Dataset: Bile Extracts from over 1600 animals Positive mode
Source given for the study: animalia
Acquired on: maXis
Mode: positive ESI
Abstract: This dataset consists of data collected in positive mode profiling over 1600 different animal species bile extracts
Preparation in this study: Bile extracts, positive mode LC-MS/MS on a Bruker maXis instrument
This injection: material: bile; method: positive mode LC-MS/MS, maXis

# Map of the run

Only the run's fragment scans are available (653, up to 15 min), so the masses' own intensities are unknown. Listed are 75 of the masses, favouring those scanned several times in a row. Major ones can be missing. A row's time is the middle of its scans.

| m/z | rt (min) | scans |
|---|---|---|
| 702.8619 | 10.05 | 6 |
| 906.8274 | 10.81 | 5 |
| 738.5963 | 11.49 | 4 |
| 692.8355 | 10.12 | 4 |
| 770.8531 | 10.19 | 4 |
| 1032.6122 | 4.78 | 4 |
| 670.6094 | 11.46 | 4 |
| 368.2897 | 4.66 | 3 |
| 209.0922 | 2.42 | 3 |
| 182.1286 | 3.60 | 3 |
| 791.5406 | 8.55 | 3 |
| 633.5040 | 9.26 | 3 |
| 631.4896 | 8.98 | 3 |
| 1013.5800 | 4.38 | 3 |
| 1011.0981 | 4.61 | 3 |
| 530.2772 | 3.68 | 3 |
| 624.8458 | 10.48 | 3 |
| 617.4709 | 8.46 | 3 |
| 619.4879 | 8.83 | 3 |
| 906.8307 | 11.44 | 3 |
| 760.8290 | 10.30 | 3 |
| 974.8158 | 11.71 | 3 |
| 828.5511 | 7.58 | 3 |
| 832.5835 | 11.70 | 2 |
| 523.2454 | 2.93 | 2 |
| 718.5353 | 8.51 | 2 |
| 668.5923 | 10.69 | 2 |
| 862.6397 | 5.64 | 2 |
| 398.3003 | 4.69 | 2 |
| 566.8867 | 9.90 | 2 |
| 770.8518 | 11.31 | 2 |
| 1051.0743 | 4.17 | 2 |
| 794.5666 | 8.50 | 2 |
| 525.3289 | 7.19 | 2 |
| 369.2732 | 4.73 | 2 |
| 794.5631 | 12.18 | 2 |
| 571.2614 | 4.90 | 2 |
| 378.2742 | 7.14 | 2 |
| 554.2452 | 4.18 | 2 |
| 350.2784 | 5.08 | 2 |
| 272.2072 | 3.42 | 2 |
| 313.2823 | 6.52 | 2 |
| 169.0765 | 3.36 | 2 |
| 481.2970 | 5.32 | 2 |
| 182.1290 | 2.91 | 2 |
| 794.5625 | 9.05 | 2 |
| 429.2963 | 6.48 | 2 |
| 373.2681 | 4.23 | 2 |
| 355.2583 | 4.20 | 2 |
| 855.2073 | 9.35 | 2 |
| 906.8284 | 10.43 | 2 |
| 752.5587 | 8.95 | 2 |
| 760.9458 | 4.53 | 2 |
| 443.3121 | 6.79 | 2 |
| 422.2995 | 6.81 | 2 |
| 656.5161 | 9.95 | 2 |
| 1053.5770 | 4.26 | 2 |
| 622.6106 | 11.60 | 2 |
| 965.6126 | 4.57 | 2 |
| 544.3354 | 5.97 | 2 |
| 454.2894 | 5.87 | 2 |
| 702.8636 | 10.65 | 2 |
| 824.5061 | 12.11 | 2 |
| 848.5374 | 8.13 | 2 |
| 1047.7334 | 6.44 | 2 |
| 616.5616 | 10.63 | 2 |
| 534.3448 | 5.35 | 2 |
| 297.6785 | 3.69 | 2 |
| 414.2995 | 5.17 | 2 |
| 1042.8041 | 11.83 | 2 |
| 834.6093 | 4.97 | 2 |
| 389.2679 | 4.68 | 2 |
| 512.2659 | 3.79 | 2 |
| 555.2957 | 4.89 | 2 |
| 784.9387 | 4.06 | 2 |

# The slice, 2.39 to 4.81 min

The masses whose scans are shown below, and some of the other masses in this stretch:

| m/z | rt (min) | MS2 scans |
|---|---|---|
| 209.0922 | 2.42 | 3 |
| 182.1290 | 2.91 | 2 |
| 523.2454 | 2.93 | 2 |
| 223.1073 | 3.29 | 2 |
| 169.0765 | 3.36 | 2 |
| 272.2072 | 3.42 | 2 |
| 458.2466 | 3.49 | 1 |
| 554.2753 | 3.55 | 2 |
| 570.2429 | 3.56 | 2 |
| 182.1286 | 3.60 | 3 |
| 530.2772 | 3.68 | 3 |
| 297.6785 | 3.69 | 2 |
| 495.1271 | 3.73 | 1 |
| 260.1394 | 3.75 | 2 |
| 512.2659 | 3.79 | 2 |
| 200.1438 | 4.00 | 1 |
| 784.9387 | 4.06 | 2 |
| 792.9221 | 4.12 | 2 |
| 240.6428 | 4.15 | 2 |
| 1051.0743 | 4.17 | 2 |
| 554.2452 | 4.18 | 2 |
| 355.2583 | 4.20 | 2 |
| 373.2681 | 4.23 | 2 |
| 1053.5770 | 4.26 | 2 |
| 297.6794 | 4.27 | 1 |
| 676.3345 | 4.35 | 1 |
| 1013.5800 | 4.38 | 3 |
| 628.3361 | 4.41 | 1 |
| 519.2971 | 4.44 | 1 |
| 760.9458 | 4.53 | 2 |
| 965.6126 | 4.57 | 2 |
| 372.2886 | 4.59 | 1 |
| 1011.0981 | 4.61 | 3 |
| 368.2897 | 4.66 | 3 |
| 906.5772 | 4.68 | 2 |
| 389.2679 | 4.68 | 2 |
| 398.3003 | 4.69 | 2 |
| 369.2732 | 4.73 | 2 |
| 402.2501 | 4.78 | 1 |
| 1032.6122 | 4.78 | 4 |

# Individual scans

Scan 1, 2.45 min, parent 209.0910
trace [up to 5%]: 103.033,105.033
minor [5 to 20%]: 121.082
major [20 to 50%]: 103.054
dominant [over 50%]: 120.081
Likely formula C10H12N2O3 ([M+H]+, ion C10H13N2O3+). Likely class: Carboxylic acids and derivatives.
Fragment ions: 103.054: C8H7+; 120.081: C8H10N+ (loss of C2H3NO3)
Structure candidates for C10H12N2O3 [M+H]+, most likely first: N-carbamoylphenylalanine, NC(=O)NC(Cc1ccccc1)C(=O)O 46%; not listed 54%

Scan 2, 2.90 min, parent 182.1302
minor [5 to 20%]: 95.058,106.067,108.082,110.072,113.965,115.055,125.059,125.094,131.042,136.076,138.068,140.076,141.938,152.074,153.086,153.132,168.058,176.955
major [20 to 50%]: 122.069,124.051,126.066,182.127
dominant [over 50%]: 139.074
Likely formula C9H15N3O ([M+H]+, ion C9H16N3O+).
Fragment ions: 95.058: C5H7N2+ (loss of C4H9NO); 106.067: C7H8N+ (loss of C2H8N2O); 108.082: C7H10N+ (loss of C2H6N2O); 110.072: C5H8N3+ (loss of C4H8O); 124.051: C5H6N3O+ (loss of C4H10); 126.066: C5H8N3O+ (loss of C4H8); 136.076: C8H10NO+ (loss of CH6N2); 138.068: C6H8N3O+ (loss of C3H8); 182.127: precursor

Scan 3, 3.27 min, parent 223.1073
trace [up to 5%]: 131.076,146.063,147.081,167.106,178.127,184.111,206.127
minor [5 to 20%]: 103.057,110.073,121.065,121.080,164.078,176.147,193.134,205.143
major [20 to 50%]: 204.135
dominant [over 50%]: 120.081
Likely formula C11H14N2O3 ([M+H]+, ion C11H15N2O3+).
Fragment ions: 120.081: C8H10N+; 121.065: C8H9O+

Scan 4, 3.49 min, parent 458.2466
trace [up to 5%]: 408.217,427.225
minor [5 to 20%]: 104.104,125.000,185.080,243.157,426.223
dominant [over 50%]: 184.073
Tentative composition C19H41NO9P+.
Fragment ions: 125.000: C2H6O4P+; 185.080: C9H13O4+; 243.157: C13H23O4+; 426.223: C18H37NO8P+ (loss of CH4O)

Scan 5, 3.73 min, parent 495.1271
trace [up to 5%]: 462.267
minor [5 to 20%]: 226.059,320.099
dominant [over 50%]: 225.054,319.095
Likely formula C26H22O10 ([M+H]+, ion C26H23O10+). Likely class: Organooxygen compounds.
Fragment ions: 225.054: C14H9O3+; 319.095: C20H15O4+
Structure candidates for C26H22O10 [M+H]+, most likely first: O=C1OC(c2ccc(O)cc2)(c2ccc(OC3OC(C(=O)O)C(O)C(O)C3O)cc2)c2ccccc21 45%; O=CC(O)C(O)C(O)C(O)C(=O)Oc1ccc(C2(c3ccc(O)cc3)OC(=O)c3ccccc32)cc1 8%; not listed 47%

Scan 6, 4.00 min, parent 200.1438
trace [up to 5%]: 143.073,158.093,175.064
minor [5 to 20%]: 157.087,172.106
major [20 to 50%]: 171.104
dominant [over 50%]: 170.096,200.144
Likely formula C14H17N ([M+H]+, ion C14H18N+). Likely class: Quinolines and derivatives.
Fragment ions: 170.096: C12H12N+ (loss of C2H6); 200.144: precursor

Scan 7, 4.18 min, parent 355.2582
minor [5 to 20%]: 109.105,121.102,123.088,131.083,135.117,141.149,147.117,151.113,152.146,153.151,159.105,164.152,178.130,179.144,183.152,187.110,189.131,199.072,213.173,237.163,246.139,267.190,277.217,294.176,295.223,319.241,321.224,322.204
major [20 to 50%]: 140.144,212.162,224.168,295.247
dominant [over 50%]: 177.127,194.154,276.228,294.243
Low-mass fragments fit 151.113 C10H15O+, 140.144 C9H18N+, 121.102 C9H13+. Tentative formulas, best first: C19H35N2O4+, score 0.43.

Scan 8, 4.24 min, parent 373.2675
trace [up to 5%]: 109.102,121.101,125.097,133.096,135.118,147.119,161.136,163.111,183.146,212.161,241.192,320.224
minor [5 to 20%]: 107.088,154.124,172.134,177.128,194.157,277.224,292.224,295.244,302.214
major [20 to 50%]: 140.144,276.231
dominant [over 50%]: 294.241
Low-mass fragments fit 154.124 C9H16NO+, 140.144 C9H18N+. Tentative formulas, best first: C19H37N2O5+, score 0.19.

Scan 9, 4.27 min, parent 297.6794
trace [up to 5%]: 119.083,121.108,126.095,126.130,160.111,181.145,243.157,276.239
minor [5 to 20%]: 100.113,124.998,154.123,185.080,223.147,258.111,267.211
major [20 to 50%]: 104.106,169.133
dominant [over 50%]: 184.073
No annotation.

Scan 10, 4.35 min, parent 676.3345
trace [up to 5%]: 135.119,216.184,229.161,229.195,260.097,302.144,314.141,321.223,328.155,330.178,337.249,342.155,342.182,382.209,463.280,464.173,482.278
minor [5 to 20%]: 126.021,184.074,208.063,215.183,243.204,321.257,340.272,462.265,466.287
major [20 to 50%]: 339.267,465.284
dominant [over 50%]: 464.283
Likely formula C32H53NO12S ([M+H]+, ion C32H54NO12S+).
Fragment ions: 126.021: C2H8NO3S+; 208.063: C7H14NO4S+; 215.183: C13H27S+; 229.161: C13H25OS+; 229.195: C17H25+; 330.178: C12H28NO9+; 337.249: C24H33O+; 339.267: C24H35O+; 382.209: C16H32NO9+; 464.173: C19H30NO12+
Structure candidates for C32H53NO12S [M+H]+, most likely first: CC(CCC(=O)NCCS(=O)(=O)O)C1CCC2C3C(O)CC4CC(OC5OC(C(=O)O)C(O)C(O)C5O)CCC4(C)C3CCC12C (in silico) 19%; not listed 81%

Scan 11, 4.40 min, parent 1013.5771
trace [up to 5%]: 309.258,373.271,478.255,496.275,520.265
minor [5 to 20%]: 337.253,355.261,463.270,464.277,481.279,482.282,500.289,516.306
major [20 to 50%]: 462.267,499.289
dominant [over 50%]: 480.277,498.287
Tentative composition C52H89N2O13S2+. Another ion of the same compound would help confirm this.

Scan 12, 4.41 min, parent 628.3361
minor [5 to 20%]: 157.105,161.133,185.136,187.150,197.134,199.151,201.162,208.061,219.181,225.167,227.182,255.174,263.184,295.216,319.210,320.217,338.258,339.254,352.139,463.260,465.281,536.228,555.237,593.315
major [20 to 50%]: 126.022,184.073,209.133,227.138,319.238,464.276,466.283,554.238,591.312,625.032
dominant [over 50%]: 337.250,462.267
Neutral losses: C6H10O5 to 466.283. Tentative formulas, best first: C35H51NO7P+, score 0.09.

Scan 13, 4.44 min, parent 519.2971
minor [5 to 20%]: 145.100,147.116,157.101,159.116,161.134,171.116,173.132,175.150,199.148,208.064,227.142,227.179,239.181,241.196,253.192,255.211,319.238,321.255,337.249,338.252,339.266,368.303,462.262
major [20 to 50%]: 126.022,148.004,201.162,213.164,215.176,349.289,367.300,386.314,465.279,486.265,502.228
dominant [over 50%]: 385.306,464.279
Ion formula C26H47O8S+; adduct and structure open. Likely class: Steroids and steroid derivatives. This scan alone may not settle the call.
Fragment ions: 145.100: C11H13+; 147.116: C11H15+; 157.101: C12H13+; 159.116: C12H15+; 161.134: C9H21S+; 171.116: C13H15+; 173.132: C13H17+; 175.150: C10H23S+; 199.148: C15H19+; 201.162: C15H21+; 213.164: C16H21+; 227.142: C16H19O+; 227.179: C17H23+; 253.192: C19H25+; 321.255: C24H33+; 337.249: C24H33O+; 339.266: C24H35O+; 349.289: C23H41S+; 367.300: C23H43OS+

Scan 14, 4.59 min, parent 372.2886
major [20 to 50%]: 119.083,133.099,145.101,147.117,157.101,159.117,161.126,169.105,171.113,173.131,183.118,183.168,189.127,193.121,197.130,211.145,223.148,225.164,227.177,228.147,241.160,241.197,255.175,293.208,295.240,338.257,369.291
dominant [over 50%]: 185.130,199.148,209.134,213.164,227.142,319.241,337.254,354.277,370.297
[M+H-2H2O]+ of C24H41NO4; best candidate, uncertain: CC(CCC(N)=O)C1CCC2C3C(O)CC4CC(O)CCC4(C)C3CC(O)C12C.
Fragment ions: 145.101: C11H13+; 147.117: C11H15+; 157.101: C12H13+; 159.117: C12H15+; 173.131: C13H17+; 183.118: C14H15+; 185.130: C14H17+; 189.127: C13H17O+; 193.121: C12H17O2+; 197.130: C15H17+; 199.148: C15H19+; 213.164: C16H21+; 225.164: C17H21+; 227.142: C16H19O+; 227.177: C17H23+; 241.160: C17H21O+; 241.197: C18H25+; 255.175: C18H23O+; 295.240: C22H31+ (loss of C2H7NO2); 319.241: C24H31+ (loss of 2 H2O + NH3); 337.254: C24H33O+ (loss of H2O + NH3); 354.277: C24H36NO+ (loss of H2O)
Structure candidates for C24H41NO4 [M+H-2H2O]+, most likely first: CC(CCC(N)=O)C1CCC2C3C(O)CC4CC(O)CCC4(C)C3CC(O)C12C 53%; not listed 47%

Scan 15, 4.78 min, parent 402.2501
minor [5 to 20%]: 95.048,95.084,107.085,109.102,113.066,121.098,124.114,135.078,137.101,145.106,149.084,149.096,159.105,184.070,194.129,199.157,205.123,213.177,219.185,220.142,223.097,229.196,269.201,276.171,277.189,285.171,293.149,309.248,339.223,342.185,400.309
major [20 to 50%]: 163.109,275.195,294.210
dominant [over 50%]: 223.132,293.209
Low-mass fragments fit 124.114 C8H14N+, 109.102 C8H13+.

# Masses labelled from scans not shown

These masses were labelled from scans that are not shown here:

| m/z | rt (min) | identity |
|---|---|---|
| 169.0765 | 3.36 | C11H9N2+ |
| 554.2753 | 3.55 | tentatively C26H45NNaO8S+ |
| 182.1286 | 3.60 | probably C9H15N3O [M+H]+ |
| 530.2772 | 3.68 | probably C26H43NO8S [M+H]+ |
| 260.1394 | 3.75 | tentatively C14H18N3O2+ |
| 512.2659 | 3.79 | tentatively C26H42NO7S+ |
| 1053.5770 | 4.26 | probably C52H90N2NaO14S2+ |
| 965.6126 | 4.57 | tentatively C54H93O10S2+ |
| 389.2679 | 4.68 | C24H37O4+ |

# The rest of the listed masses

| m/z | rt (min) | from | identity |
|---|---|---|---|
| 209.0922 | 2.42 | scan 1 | probably C10H12N2O3 [M+H]+ |
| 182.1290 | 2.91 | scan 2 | probably C9H15N3O [M+H]+ |
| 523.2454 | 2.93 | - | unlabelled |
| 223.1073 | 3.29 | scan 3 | probably C11H14N2O3 [M+H]+ |
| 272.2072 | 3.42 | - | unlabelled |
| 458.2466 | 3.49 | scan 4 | tentatively C19H41NO9P+ |
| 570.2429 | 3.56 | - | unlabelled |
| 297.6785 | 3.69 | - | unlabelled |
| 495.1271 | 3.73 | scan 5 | probably C26H22O10 [M+H]+ |
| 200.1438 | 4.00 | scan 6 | probably C14H17N [M+H]+ |
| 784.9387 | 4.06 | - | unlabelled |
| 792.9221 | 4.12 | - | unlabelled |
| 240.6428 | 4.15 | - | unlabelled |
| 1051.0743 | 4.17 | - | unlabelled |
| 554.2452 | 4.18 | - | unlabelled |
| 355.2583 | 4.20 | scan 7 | unlabelled |
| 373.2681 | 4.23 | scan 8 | unlabelled |
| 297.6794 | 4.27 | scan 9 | unlabelled |
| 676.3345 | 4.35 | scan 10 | probably C32H53NO12S [M+H]+ |
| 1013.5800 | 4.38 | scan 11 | tentatively C52H89N2O13S2+ |
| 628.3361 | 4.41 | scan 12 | unlabelled |
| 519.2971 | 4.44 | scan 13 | probably C26H47O8S+ |
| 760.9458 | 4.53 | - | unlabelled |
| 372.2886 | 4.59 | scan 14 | tentatively CC(CCC(N)=O)C1CCC2C3C(O)CC4CC(O)CCC4(C)C3CC(O)C12C, C24H41NO4 [M+H-2H2O]+ |
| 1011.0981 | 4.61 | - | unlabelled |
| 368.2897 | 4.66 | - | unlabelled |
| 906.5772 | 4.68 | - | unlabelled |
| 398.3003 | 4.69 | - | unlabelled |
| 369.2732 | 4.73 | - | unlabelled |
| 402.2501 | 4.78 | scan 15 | unlabelled |
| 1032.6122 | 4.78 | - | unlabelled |